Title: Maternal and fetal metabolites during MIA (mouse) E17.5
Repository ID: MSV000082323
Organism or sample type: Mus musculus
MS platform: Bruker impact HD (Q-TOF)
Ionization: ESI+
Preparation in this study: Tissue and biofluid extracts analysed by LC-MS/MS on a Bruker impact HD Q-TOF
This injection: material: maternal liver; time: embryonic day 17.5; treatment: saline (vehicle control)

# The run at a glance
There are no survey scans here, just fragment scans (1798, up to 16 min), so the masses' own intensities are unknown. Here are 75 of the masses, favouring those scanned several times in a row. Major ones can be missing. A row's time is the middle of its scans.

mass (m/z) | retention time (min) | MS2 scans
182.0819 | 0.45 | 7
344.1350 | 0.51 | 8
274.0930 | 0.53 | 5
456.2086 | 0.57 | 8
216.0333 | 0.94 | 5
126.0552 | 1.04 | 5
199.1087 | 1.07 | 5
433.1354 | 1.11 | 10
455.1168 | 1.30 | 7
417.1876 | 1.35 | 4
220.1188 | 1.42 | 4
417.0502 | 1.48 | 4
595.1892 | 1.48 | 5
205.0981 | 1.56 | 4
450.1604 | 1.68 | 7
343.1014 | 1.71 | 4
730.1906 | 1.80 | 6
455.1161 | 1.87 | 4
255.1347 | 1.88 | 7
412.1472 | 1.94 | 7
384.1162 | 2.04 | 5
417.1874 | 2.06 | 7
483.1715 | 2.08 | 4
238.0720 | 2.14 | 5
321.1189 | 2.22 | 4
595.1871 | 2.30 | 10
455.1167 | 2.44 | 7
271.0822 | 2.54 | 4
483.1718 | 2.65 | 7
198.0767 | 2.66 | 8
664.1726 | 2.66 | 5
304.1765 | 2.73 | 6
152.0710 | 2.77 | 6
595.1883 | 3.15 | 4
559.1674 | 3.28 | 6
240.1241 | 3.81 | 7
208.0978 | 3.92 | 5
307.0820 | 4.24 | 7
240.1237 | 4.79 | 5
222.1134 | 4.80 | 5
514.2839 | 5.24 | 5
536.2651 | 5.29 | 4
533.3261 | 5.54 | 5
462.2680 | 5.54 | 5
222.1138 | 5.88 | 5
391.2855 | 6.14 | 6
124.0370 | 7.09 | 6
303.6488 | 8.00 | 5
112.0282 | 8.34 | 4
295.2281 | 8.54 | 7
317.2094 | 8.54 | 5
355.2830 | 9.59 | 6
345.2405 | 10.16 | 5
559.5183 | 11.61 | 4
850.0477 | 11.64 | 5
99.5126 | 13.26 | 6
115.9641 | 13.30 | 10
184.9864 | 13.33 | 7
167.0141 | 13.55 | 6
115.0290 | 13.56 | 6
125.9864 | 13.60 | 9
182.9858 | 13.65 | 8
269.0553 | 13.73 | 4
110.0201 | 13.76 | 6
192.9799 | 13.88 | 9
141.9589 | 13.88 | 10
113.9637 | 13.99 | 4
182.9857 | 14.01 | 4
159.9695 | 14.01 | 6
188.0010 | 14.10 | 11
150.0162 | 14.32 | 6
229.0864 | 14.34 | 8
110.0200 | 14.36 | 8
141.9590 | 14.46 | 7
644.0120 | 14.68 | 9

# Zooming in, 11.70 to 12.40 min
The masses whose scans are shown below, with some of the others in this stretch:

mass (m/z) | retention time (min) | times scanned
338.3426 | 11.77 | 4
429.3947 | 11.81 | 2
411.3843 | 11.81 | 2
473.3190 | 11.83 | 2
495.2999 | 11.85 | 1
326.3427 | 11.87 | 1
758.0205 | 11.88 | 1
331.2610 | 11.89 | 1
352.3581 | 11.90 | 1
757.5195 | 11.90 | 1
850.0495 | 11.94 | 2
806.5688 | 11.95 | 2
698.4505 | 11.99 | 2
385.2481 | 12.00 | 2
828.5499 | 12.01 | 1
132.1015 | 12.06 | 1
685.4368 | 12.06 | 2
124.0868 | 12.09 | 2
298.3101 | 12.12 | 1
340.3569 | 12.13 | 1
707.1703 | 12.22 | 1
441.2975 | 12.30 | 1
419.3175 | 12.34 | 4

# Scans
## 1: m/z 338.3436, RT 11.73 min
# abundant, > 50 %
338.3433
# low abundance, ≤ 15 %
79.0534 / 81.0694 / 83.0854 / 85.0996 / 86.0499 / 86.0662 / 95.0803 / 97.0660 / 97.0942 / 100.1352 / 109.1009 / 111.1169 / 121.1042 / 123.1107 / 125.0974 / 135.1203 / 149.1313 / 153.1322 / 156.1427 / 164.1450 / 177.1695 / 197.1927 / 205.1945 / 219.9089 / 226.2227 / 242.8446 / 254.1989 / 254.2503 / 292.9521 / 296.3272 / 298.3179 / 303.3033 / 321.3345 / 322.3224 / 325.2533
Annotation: C22H44NO+; most likely C22H43NO as [M+H]+. No structure assigned.

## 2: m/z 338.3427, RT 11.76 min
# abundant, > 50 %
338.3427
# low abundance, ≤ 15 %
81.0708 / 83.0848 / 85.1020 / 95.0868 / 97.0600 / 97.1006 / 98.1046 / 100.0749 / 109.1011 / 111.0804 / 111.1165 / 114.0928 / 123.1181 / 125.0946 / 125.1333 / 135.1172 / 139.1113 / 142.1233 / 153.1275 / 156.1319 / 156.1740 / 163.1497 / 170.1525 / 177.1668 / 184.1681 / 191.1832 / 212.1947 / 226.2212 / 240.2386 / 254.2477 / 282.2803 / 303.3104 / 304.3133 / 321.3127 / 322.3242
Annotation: The ion is C22H44NO+. A better scan would help confirm this.

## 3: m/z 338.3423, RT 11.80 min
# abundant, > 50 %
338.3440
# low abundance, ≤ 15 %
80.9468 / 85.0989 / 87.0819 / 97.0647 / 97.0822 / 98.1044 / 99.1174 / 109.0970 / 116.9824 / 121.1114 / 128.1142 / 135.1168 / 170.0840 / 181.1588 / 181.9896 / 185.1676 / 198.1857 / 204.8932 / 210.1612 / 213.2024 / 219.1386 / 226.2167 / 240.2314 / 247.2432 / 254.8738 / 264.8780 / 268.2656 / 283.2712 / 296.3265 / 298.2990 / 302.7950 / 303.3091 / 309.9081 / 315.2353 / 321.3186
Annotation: Best ion formula, uncertain: C22H44NO+.

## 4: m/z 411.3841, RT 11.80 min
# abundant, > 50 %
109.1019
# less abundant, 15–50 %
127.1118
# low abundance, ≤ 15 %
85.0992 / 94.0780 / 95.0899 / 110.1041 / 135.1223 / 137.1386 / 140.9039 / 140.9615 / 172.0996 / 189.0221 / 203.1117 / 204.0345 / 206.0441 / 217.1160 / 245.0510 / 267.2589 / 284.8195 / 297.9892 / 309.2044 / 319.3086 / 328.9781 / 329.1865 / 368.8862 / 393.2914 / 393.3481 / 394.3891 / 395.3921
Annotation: The ion is C26H51O3+. Class: Fatty Acyls.
Ranked candidates for C26H50O3 [M+H]+: 4-(oxolan-2-yl)butan-2-yl octadecanoate, CCCCCCCCCCCCCCCCCC(=O)OC(C)CCC1CCCO1: 0.08; 6-(oxiran-2-yl)hexyl octadecanoate, CCCCCCCCCCCCCCCCCC(=O)OCCCCCCC1CO1: 0.03; not listed: 0.89
Peak formulas, by exact mass: 109.1019 = C8H13+; 127.1118 = C8H15O+

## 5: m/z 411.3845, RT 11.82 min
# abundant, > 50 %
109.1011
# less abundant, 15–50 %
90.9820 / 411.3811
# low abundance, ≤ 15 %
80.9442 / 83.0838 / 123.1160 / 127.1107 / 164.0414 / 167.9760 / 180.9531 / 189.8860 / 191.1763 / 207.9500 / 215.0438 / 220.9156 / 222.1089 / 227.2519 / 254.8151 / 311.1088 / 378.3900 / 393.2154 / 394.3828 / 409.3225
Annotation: Best ion formula, uncertain: C26H51O3+.

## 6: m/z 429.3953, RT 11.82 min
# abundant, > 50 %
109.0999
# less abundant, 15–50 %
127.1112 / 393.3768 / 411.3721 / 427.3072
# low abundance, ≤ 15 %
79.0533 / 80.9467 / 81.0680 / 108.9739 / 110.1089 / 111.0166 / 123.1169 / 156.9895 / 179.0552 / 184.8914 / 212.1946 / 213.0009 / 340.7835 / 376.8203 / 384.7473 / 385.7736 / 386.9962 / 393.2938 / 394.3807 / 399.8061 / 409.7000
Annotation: Best ion formula, uncertain: C26H53O4+.

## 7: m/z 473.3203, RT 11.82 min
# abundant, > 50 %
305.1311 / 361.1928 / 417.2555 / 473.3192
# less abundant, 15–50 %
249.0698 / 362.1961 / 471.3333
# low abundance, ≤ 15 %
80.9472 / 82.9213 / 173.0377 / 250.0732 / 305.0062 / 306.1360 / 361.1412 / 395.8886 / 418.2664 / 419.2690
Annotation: C29H46O3P+; most likely C29H45O3P as [M+H]+. No structure assigned. Class: Benzene and substituted derivatives.
Ranked candidates for C29H45O3P [M+H]+: CC(C)(C)c1ccc(OP(C)(=O)Oc2ccc(C(C)(C)C)cc2C(C)(C)C)c(C(C)(C)C)c1: 0.25; bis(2,4-ditert-butylphenyl) methyl phosphite, COP(Oc1ccc(C(C)(C)C)cc1C(C)(C)C)Oc1ccc(C(C)(C)C)cc1C(C)(C)C: 0.14; Cc1cc(C(C)(C)C)c(OP(O)Oc2ccc(C(C)(C)C)cc2C(C)(C)C)c(C(C)(C)C)c1: 0.11; not listed: 0.50
Peak formulas, by exact mass: 305.1311 = C17H22O3P+; 361.1928 = C21H30O3P+; 417.2555 = C25H38O3P+; 473.3192 = precursor

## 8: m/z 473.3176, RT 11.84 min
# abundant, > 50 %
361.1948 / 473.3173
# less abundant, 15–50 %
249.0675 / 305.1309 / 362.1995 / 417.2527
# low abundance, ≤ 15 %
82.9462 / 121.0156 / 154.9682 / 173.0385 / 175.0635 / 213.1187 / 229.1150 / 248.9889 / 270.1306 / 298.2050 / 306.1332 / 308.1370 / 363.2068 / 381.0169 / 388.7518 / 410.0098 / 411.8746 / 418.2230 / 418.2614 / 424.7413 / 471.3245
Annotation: C29H46O3P+; most likely C29H45O3P as [M+H]+. No structure assigned. Class: Benzene and substituted derivatives.
Ranked candidates for C29H45O3P [M+H]+: CC(C)(C)c1ccc(OP(C)(=O)Oc2ccc(C(C)(C)C)cc2C(C)(C)C)c(C(C)(C)C)c1: 0.25; bis(2,4-ditert-butylphenyl) methyl phosphite, COP(Oc1ccc(C(C)(C)C)cc1C(C)(C)C)Oc1ccc(C(C)(C)C)cc1C(C)(C)C: 0.14; Cc1cc(C(C)(C)C)c(OP(O)Oc2ccc(C(C)(C)C)cc2C(C)(C)C)c(C(C)(C)C)c1: 0.11; not listed: 0.50
Peak formulas, by exact mass: 249.0675 = C13H14O3P+; 305.1309 = C17H22O3P+; 361.1948 = C21H30O3P+; 473.3173 = precursor

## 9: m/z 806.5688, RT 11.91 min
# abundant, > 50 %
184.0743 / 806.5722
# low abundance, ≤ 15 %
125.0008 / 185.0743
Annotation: Lipid PC 38:6 (C46H80NO8P, [M+H]+); chains and positions are not fixed.
Peak formulas, by exact mass: 125.0008 = C2H6O4P+; 184.0743 = C5H15NO4P+; 806.5722 = precursor

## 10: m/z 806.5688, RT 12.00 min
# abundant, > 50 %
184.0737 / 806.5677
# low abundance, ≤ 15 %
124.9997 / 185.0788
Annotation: Lipid PC 38:6 (C46H80NO8P, [M+H]+); chains and positions are not fixed.
Peak formulas, by exact mass: 124.9997 = C2H6O4P+; 184.0737 = C5H15NO4P+; 806.5677 = precursor

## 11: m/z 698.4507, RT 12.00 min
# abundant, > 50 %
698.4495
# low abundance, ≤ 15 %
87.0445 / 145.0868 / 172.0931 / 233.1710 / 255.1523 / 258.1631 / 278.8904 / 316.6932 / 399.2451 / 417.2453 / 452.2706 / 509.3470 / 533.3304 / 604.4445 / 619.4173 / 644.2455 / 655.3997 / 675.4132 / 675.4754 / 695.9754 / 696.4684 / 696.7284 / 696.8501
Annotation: Low-mass fragments fit 145.0868 C7H13O3+, 87.0445 C4H7O2+. Formula: undetermined. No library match.

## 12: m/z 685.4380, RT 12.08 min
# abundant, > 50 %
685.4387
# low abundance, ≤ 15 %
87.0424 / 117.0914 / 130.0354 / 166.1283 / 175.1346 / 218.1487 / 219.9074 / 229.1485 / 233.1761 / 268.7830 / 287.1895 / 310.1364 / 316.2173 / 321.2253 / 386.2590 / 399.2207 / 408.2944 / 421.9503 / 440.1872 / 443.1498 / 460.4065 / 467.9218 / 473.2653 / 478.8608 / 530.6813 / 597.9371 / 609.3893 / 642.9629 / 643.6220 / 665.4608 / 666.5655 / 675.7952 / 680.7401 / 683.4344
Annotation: Best ion formula, uncertain: C42H63NaO4P+. This ion alone may not settle the call.

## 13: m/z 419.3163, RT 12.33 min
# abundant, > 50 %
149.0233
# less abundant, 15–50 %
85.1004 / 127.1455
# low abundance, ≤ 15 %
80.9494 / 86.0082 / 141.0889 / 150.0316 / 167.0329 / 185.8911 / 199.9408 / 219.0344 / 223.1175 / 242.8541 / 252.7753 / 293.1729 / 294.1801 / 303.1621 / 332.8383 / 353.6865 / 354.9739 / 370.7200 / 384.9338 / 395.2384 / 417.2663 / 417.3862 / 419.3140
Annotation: C26H43O4+; most likely C26H42O4 as [M+H]+. No structure assigned. Class: Benzene and substituted derivatives. A better scan would help confirm this.
Ranked candidates for C26H42O4 [M+H]+: Diisononyl phthalate, CC(C)CCCCCCOC(=O)c1ccccc1C(=O)OCCCCCCC(C)C: 0.23; CC(C)(C)C(OC(=O)c1ccccc1C(=O)OC(C(C)(C)C)C(C)(C)C)C(C)(C)C: 0.06; Octyl decyl phthalate, CCCCCCCCCCOC(=O)c1ccccc1C(=O)OCCCCCCCC: 0.05; Bis(3,5,5-trimethylhexyl) phthalate, CC(CCOC(=O)c1ccccc1C(=O)OCCC(C)CC(C)(C)C)CC(C)(C)C: 0.04; Dinonyl phthalate, CCCCCCCCCOC(=O)c1ccccc1C(=O)OCCCCCCCCC: 0.04; not listed: 0.58
Peak formulas, by exact mass: 85.1004 = C6H13+; 149.0233 = C8H5O3+; 419.3140 = precursor

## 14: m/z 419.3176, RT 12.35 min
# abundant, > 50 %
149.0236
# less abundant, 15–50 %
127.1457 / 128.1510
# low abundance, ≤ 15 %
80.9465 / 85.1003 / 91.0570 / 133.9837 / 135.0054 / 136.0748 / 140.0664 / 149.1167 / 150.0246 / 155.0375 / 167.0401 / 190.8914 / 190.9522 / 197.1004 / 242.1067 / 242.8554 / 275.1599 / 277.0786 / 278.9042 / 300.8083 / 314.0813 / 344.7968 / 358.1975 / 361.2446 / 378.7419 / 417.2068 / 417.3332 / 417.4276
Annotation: C26H43O4+; most likely C26H42O4 as [M+H]+. No structure assigned. Much of the strong signal is not assigned to this ion.

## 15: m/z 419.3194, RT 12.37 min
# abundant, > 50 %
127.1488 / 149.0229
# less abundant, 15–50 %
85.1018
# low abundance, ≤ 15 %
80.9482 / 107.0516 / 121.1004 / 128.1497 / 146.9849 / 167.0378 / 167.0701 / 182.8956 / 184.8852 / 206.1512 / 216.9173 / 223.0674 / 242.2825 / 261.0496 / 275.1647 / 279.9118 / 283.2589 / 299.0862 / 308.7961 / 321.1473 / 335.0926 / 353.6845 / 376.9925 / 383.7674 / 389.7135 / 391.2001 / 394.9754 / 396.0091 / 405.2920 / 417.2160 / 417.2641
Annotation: C26H43O4+; most likely C26H42O4 as [M+H]+. No structure assigned. A better scan would help confirm this.
Ranked candidates for C26H42O4 [M+H]+: Diisononyl phthalate, CC(C)CCCCCCOC(=O)c1ccccc1C(=O)OCCCCCCC(C)C: 0.09; Octyl decyl phthalate, CCCCCCCCCCOC(=O)c1ccccc1C(=O)OCCCCCCCC: 0.05; bis(3,4,4-trimethylhexyl) benzene-1,2-dicarboxylate, CCC(C)(C)C(C)CCOC(=O)c1ccccc1C(=O)OCCC(C)C(C)(C)CC: 0.05; Bis(3,5,5-trimethylhexyl) phthalate, CC(CCOC(=O)c1ccccc1C(=O)OCCC(C)CC(C)(C)C)CC(C)(C)C: 0.05; bis(4,5-dimethylheptyl) benzene-1,2-dicarboxylate, CCC(C)C(C)CCCOC(=O)c1ccccc1C(=O)OCCCC(C)C(C)CC: 0.04; not listed: 0.72
Peak formulas, by exact mass: 85.1018 = C6H13+; 127.1488 = C9H19+; 149.0229 = C8H5O3+; 167.0701 = C9H11O3+; 275.1647 = C17H23O3+

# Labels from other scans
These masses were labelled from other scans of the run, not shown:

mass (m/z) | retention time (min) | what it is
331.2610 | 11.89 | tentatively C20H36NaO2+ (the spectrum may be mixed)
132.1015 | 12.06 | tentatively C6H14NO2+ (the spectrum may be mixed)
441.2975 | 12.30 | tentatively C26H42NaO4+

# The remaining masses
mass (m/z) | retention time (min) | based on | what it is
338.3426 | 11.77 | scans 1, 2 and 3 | probably C22H43NO [M+H]+
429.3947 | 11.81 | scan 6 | tentatively C26H53O4+
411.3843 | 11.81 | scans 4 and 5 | C26H51O3+
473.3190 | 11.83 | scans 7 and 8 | probably C29H45O3P [M+H]+
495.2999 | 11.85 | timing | probably [M+Na]+ of the molecule that gives 473.3190 (C29H45O3P)
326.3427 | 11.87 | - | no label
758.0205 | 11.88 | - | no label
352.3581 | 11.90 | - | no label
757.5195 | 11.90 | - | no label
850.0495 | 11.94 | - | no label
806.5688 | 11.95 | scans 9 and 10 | PC 38:6, C46H80NO8P [M+H]+
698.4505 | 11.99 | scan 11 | no label
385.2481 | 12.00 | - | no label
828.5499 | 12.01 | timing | probably [M+Na]+ of the molecule that gives 806.5688 (PC 38:6)
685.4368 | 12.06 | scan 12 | tentatively C42H63NaO4P+
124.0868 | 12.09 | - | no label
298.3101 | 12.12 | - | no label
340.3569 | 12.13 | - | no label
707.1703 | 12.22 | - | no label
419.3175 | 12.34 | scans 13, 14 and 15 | probably C26H42O4 [M+H]+

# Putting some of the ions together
- At 11.83 min, 2 masses probably come from one molecule, C29H45O3P: 473.3190 [M+H]+ and 495.2999 [M+Na]+.
- At 11.95 min, 2 masses probably come from one molecule, PC 38:6 (C46H80NO8P): 806.5688 [M+H]+ and 828.5499 [M+Na]+.